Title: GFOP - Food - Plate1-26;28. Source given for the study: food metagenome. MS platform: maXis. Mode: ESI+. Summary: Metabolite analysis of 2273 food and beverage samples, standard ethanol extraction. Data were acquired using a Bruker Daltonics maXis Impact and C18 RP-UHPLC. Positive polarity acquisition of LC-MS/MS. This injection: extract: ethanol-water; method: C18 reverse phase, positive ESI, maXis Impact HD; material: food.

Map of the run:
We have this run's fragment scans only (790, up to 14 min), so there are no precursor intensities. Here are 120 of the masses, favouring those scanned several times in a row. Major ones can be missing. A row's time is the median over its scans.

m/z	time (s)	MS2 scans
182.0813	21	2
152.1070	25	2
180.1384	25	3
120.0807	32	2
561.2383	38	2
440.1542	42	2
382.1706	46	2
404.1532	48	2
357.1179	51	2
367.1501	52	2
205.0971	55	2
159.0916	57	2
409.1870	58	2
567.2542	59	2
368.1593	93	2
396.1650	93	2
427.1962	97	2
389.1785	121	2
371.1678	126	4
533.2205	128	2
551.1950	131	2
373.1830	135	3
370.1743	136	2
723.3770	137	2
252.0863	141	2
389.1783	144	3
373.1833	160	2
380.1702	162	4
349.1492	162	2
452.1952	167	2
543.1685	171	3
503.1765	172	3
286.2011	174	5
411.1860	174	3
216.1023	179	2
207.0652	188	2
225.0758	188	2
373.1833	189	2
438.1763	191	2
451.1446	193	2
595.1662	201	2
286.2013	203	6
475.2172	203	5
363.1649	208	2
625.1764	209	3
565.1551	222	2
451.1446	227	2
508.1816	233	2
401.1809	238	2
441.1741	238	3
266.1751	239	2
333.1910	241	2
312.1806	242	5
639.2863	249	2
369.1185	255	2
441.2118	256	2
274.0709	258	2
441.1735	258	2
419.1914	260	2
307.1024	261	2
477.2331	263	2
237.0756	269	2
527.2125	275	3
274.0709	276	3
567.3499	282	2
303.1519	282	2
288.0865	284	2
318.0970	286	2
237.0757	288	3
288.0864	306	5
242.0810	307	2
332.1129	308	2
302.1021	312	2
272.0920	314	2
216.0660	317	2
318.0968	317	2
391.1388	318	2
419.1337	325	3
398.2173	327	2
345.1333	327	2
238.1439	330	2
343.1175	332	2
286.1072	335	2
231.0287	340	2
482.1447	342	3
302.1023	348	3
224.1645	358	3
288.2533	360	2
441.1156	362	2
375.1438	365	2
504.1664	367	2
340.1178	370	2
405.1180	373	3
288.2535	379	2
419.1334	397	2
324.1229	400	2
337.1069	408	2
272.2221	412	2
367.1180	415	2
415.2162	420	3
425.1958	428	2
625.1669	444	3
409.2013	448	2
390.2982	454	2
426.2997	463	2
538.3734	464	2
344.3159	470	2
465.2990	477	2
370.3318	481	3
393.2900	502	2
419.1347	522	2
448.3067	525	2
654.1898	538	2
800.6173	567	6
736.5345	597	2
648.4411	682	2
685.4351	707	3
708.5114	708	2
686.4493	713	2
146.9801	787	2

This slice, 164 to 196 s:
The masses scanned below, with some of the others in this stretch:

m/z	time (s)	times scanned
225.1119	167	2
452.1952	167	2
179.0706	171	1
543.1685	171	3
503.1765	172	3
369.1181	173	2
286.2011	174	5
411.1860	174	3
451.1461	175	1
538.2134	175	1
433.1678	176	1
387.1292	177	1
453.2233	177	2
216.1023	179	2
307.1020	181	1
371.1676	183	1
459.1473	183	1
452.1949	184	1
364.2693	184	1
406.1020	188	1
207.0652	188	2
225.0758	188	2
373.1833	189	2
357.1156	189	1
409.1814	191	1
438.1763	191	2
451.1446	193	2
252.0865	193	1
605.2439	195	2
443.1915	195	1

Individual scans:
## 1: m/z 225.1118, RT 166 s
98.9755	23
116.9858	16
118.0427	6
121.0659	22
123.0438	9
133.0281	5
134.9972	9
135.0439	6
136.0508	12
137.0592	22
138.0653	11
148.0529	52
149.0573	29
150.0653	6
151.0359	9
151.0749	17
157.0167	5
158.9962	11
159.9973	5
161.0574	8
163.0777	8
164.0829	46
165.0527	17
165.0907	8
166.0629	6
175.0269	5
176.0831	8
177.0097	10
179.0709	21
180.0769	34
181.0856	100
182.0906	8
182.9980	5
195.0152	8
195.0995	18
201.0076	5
Mass differences fit C2H6O to 179.0709. By mass alone: 123.0438 C7H7O2+.

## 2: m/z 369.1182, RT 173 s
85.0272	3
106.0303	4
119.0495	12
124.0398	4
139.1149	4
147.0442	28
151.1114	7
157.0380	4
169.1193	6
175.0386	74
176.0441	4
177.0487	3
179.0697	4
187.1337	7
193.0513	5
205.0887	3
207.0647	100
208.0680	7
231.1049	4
Composition C17H21O9+; not identified further.
Peak formulas, by exact mass:
  207.0647 C11H11O4+
  175.0386 C10H7O3+
  151.1114 C10H15O+
  147.0442 C9H7O2+
  119.0495 C8H7O+
Structure candidates for C17H22O10 [M+H-H2O]+, most likely first:
  Sinapoylhexoside, COc1cc(C=CC(=O)OC2OC(CO)C(O)C(O)C2O)cc(OC)c1O 0.06
  COc1cc(C=CC(=O)OCC(O)C(O)C(O)C(O)C=O)cc(OC)c1O 0.04
  none of these 0.90

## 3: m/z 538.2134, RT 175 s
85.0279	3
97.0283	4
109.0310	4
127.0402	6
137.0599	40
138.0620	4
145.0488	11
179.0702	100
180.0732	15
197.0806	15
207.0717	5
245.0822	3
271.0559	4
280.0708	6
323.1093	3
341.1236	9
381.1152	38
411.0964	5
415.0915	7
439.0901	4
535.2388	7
Likely formula C22H32O14 ([M+NH4]+, ion C22H36NO14+).
Peak formulas, by exact mass:
  341.1236 C16H21O8+
  197.0806 C10H13O4+
  179.0702 C10H11O3+
  145.0488 C6H9O4+
  137.0599 C8H9O2+
  97.0283 C5H5O2+

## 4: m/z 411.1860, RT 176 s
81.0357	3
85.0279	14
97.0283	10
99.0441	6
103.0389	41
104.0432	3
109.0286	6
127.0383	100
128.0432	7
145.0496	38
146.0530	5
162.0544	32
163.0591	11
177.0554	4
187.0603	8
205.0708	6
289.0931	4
Likely formula C17H30O11 ([M+H]+, ion C17H31O11+).
Peak formulas, by exact mass:
  205.0708 C8H13O6+
  187.0603 C8H11O5+
  177.0554 C10H9O3+
  145.0496 C6H9O4+
  127.0383 C6H7O3+
  109.0286 C6H5O2+
  103.0389 C4H7O3+
  99.0441 C5H7O2+
  97.0283 C5H5O2+
  85.0279 C4H5O2+
Structure candidates for C17H30O11 [M+H]+, most likely first:
  CC(O)CC(C)OC1OC(COC(=O)CC(C)(O)CC(=O)O)C(O)C(O)C1O (in silico) 0.13
  none of these 0.87

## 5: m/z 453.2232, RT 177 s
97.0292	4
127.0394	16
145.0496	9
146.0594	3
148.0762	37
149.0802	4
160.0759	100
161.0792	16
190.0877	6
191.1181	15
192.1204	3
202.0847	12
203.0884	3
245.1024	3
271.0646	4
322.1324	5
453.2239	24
By mass alone: 145.0496 C6H9O4+, 127.0394 C6H7O3+.

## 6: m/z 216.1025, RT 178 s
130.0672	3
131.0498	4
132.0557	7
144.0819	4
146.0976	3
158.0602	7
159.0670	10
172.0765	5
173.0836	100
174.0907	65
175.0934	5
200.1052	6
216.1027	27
Composition C13H14NO2+; not identified further. Possibly formed in the source.
Peak formulas, by exact mass:
  216.1027 precursor
  174.0907 C11H12NO+ (C2H2O lost)
  173.0836 C11H11NO+•
  172.0765 C11H10NO+ (C2H4O lost)
  158.0602 C10H8NO+ (C3H6O lost)

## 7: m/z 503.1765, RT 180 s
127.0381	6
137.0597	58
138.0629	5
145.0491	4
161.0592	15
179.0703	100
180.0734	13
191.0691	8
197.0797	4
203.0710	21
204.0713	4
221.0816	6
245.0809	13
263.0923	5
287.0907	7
Best ion formula, uncertain: C22H31O13+.
Peak formulas, by exact mass:
  245.0809 C14H13O4+
  221.0816 C12H13O4+
  203.0710 C12H11O3+
  179.0703 C10H11O3+
  161.0592 C10H9O2+
  137.0597 C8H9O2+
  127.0381 C6H7O3+

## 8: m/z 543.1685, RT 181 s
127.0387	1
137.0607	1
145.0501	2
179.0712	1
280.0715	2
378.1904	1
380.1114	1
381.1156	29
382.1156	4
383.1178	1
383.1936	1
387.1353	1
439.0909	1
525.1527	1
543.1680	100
Appears at about the same time as scan 3, and together they fit one molecule, C22H32O14, as [M+NH4]+ there and [M+Na]+ here. That would make the ion C22H32NaO14+.
Peak formulas, by exact mass:
  543.1680 precursor
  381.1156 C16H22NaO9+
  145.0501 C6H9O4+
  127.0387 C6H7O3+

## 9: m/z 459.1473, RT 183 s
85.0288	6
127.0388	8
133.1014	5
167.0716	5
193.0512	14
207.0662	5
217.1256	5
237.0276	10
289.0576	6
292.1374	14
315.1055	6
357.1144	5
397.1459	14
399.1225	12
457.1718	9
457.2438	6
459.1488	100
Best ion formula, uncertain: C18H28NaO12+. This ion alone may not settle the call.

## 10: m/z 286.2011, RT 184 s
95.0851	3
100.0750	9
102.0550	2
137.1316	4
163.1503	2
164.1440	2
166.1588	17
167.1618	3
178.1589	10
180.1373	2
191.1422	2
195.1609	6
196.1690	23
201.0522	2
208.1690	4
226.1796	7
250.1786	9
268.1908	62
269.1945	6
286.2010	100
Composition C15H28NO4+; not identified further.
Peak formulas, by exact mass:
  286.2010 precursor
  268.1908 C15H26NO3+ (H2O lost)
  226.1796 C13H24NO2+ (C2H4O2 lost)
  208.1690 C13H22NO+ (C2H6O3 lost)
  196.1690 C12H22NO+ (C3H6O3 lost)
  178.1589 C12H20N+
  166.1588 C11H20N+
  137.1316 C10H17+
  100.0750 C5H10NO+
  95.0851 C7H11+

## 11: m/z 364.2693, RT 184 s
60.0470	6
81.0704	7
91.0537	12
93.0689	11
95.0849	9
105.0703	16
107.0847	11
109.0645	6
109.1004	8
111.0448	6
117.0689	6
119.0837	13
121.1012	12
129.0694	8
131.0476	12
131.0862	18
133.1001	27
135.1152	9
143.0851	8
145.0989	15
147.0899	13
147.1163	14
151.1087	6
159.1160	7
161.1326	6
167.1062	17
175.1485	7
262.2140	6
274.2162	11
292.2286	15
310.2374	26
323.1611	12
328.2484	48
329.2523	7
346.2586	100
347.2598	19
Likely formula C18H37NO6 ([M+H]+, ion C18H38NO6+).
Peak formulas, by exact mass:
  346.2586 C18H36NO5+ (H2O lost)
  328.2484 C18H34NO4+ (2 H2O lost)
  310.2374 C18H32NO3+ (3 H2O lost)
  274.2162 C18H28NO+
  175.1485 C13H19+
  167.1062 C10H15O2+
  161.1326 C12H17+
  159.1160 C12H15+
  147.1163 C11H15+
  143.0851 C11H11+
  131.0862 C10H11+
  129.0694 C10H9+
  121.1012 C9H13+
  117.0689 C9H9+
  111.0448 C6H7O2+
  109.1004 C8H13+
  109.0645 C7H9O+
  107.0847 C8H11+
  105.0703 C8H9+
  95.0849 C7H11+
  93.0689 C7H9+
  91.0537 C7H7+
  81.0704 C6H9+
Structure candidates for C18H37NO6 [M+H]+, most likely first:
  OCCCC(O)CCCCCCCCC(O)C1NC(CO)C(O)C1O 0.23
  OCCCC(O)C(O)CCCCCCCCC1NC(CO)C(O)C1O 0.03
  OCCCCC(O)CCC(O)CCCCCC1NC(CO)C(O)C1O (in silico) 0.03
  OCCCCC(O)CCCCCCCC(O)C1NC(CO)C(O)C1O (in silico) 0.03
  none of these 0.68

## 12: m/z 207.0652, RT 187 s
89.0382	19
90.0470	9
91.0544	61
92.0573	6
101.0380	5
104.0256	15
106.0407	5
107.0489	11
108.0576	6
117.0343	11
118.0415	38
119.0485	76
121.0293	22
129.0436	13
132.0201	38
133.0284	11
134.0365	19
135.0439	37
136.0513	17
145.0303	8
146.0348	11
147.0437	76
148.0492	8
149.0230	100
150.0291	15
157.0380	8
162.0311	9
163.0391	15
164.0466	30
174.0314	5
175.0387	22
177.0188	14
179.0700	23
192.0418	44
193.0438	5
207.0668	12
Composition C11H11O4+; not identified further. Class: Cinnamic acids and derivatives.
Peak formulas, by exact mass:
  207.0668 precursor
  192.0418 C10H8O4+•
  179.0700 C10H11O3+ (CO lost)
  177.0188 C9H5O4+ (C2H6 lost)
  175.0387 C10H7O3+ (CH4O lost)
  164.0466 C9H8O3+•
  163.0391 C9H7O3+ (C2H4O lost)
  149.0230 C8H5O3+ (C3H6O lost)
  147.0437 C9H7O2+ (C2H4O2 lost)
  136.0513 C8H8O2+•
  135.0439 C8H7O2+ (C3H4O2 lost)
  134.0365 C8H6O2+•
  133.0284 C8H5O2+ (C3H6O2 lost)
  121.0293 C7H5O2+ (C4H6O2 lost)
  119.0485 C8H7O+ (C3H4O3 lost)
  118.0415 C8H6O+•
  117.0343 C8H5O+ (C3H6O3 lost)
  107.0489 C7H7O+
  104.0256 C7H4O+•
  101.0380 C8H5+
  91.0544 C7H7+
  89.0382 C7H5+

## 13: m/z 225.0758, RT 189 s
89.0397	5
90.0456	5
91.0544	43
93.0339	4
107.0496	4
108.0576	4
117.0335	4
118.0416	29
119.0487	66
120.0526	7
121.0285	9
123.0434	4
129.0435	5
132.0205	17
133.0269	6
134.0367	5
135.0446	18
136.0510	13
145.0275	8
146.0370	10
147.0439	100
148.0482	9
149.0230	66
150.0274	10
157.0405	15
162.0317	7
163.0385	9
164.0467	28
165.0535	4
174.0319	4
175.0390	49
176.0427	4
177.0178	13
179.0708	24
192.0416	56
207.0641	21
Tentative: Sinapic acid (C11H12O5, [M+H]+), COc1cc(C=CC(=O)O)cc(OC)c1O, or a close isomer.
Peak formulas, by exact mass:
  192.0416 C10H8O4+•
  179.0708 C10H11O3+ (CH2O2 lost)
  177.0178 C9H5O4+
  175.0390 C10H7O3+
  164.0467 C9H8O3+•
  163.0385 C9H7O3+ (C2H6O2 lost)
  149.0230 C8H5O3+ (C3H8O2 lost)
  147.0439 C9H7O2+ (C2H6O3 lost)
  146.0370 C9H6O2+•
  145.0275 C9H5O2+
  135.0446 C8H7O2+ (C3H6O3 lost)
  123.0434 C7H7O2+
  121.0285 C7H5O2+
  119.0487 C8H7O+
  118.0416 C8H6O+•
  117.0335 C8H5O+
  107.0496 C7H7O+
  93.0339 C6H5O+
  91.0544 C7H7+

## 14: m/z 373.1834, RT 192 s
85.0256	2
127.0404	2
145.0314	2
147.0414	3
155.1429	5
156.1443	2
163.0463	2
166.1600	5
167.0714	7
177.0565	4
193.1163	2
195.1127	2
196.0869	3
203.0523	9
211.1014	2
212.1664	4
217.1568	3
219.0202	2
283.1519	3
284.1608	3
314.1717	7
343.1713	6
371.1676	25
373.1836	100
Best ion formula, uncertain: C16H30NaO8+.

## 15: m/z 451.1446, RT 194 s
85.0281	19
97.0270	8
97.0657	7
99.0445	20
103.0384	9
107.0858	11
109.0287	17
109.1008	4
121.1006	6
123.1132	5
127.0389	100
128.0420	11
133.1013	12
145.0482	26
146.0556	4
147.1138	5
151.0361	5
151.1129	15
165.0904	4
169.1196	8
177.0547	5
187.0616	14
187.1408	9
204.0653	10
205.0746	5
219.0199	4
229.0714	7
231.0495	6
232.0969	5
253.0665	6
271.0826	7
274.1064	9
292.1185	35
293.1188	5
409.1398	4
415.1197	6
Likely formula C18H26O13 ([M+H]+, ion C18H27O13+).
Peak formulas, by exact mass:
  231.0495 C9H11O7+
  229.0714 C10H13O6+
  177.0547 C10H9O3+
  165.0904 C10H13O2+
  133.1013 C10H13+
  127.0389 C6H7O3+
  121.1006 C9H13+
  109.1008 C8H13+
  109.0287 C6H5O2+
  107.0858 C8H11+
  103.0384 C4H7O3+
  99.0445 C5H7O2+
  97.0657 C6H9O+
  85.0281 C4H5O2+
Structure candidates for C18H26O13 [M+H]+, most likely first:
  Cc1occc(=O)c1OC1OC(CO)C(OC2OC(CO)C(O)C(O)C2O)C(O)C1O 0.15
  none of these 0.85

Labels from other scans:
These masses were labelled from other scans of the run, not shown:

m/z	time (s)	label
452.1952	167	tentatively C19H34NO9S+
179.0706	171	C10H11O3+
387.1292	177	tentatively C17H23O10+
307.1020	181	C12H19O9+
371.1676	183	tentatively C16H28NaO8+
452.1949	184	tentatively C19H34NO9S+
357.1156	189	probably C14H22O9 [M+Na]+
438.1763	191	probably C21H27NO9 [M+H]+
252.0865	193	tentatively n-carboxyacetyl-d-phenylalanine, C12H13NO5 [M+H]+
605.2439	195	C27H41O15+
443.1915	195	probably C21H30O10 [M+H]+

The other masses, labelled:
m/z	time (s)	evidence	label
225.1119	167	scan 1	unknown
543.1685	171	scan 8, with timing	probably [M+Na]+ of the molecule that gives 538.2134 (C22H32O14)
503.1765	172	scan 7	tentatively C22H31O13+
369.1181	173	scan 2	C17H21O9+
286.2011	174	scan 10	C15H28NO4+
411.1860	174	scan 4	probably C17H30O11 [M+H]+
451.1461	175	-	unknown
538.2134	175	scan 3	probably C22H32O14 [M+NH4]+
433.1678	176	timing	probably [M+Na]+ of the molecule that gives 411.1860 (C17H30O11)
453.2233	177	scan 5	unknown
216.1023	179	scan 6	probably C13H14NO2+
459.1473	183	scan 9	tentatively C18H28NaO12+
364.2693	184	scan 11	probably C18H37NO6 [M+H]+
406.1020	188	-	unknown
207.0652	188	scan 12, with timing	probably [M+H-H2O]+ of the molecule that gives 225.0758 (tentatively Sinapic acid or an isomer)
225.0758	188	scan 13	tentatively Sinapic acid or an isomer, C11H12O5 [M+H]+
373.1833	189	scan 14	tentatively C16H30NaO8+
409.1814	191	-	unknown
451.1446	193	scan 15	probably C18H26O13 [M+H]+

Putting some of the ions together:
- At 174 s, 2 masses probably come from one molecule, C17H30O11: 411.1860 [M+H]+ and 433.1678 [M+Na]+.
- At 175 s, 2 masses probably come from one molecule, C22H32O14: 538.2134 [M+NH4]+ and 543.1685 [M+Na]+.
- At 188 s, 2 masses probably come from one molecule, tentatively Sinapic acid or an isomer (C11H12O5): 225.0758 [M+H]+ and 207.0652 [M+H-H2O]+.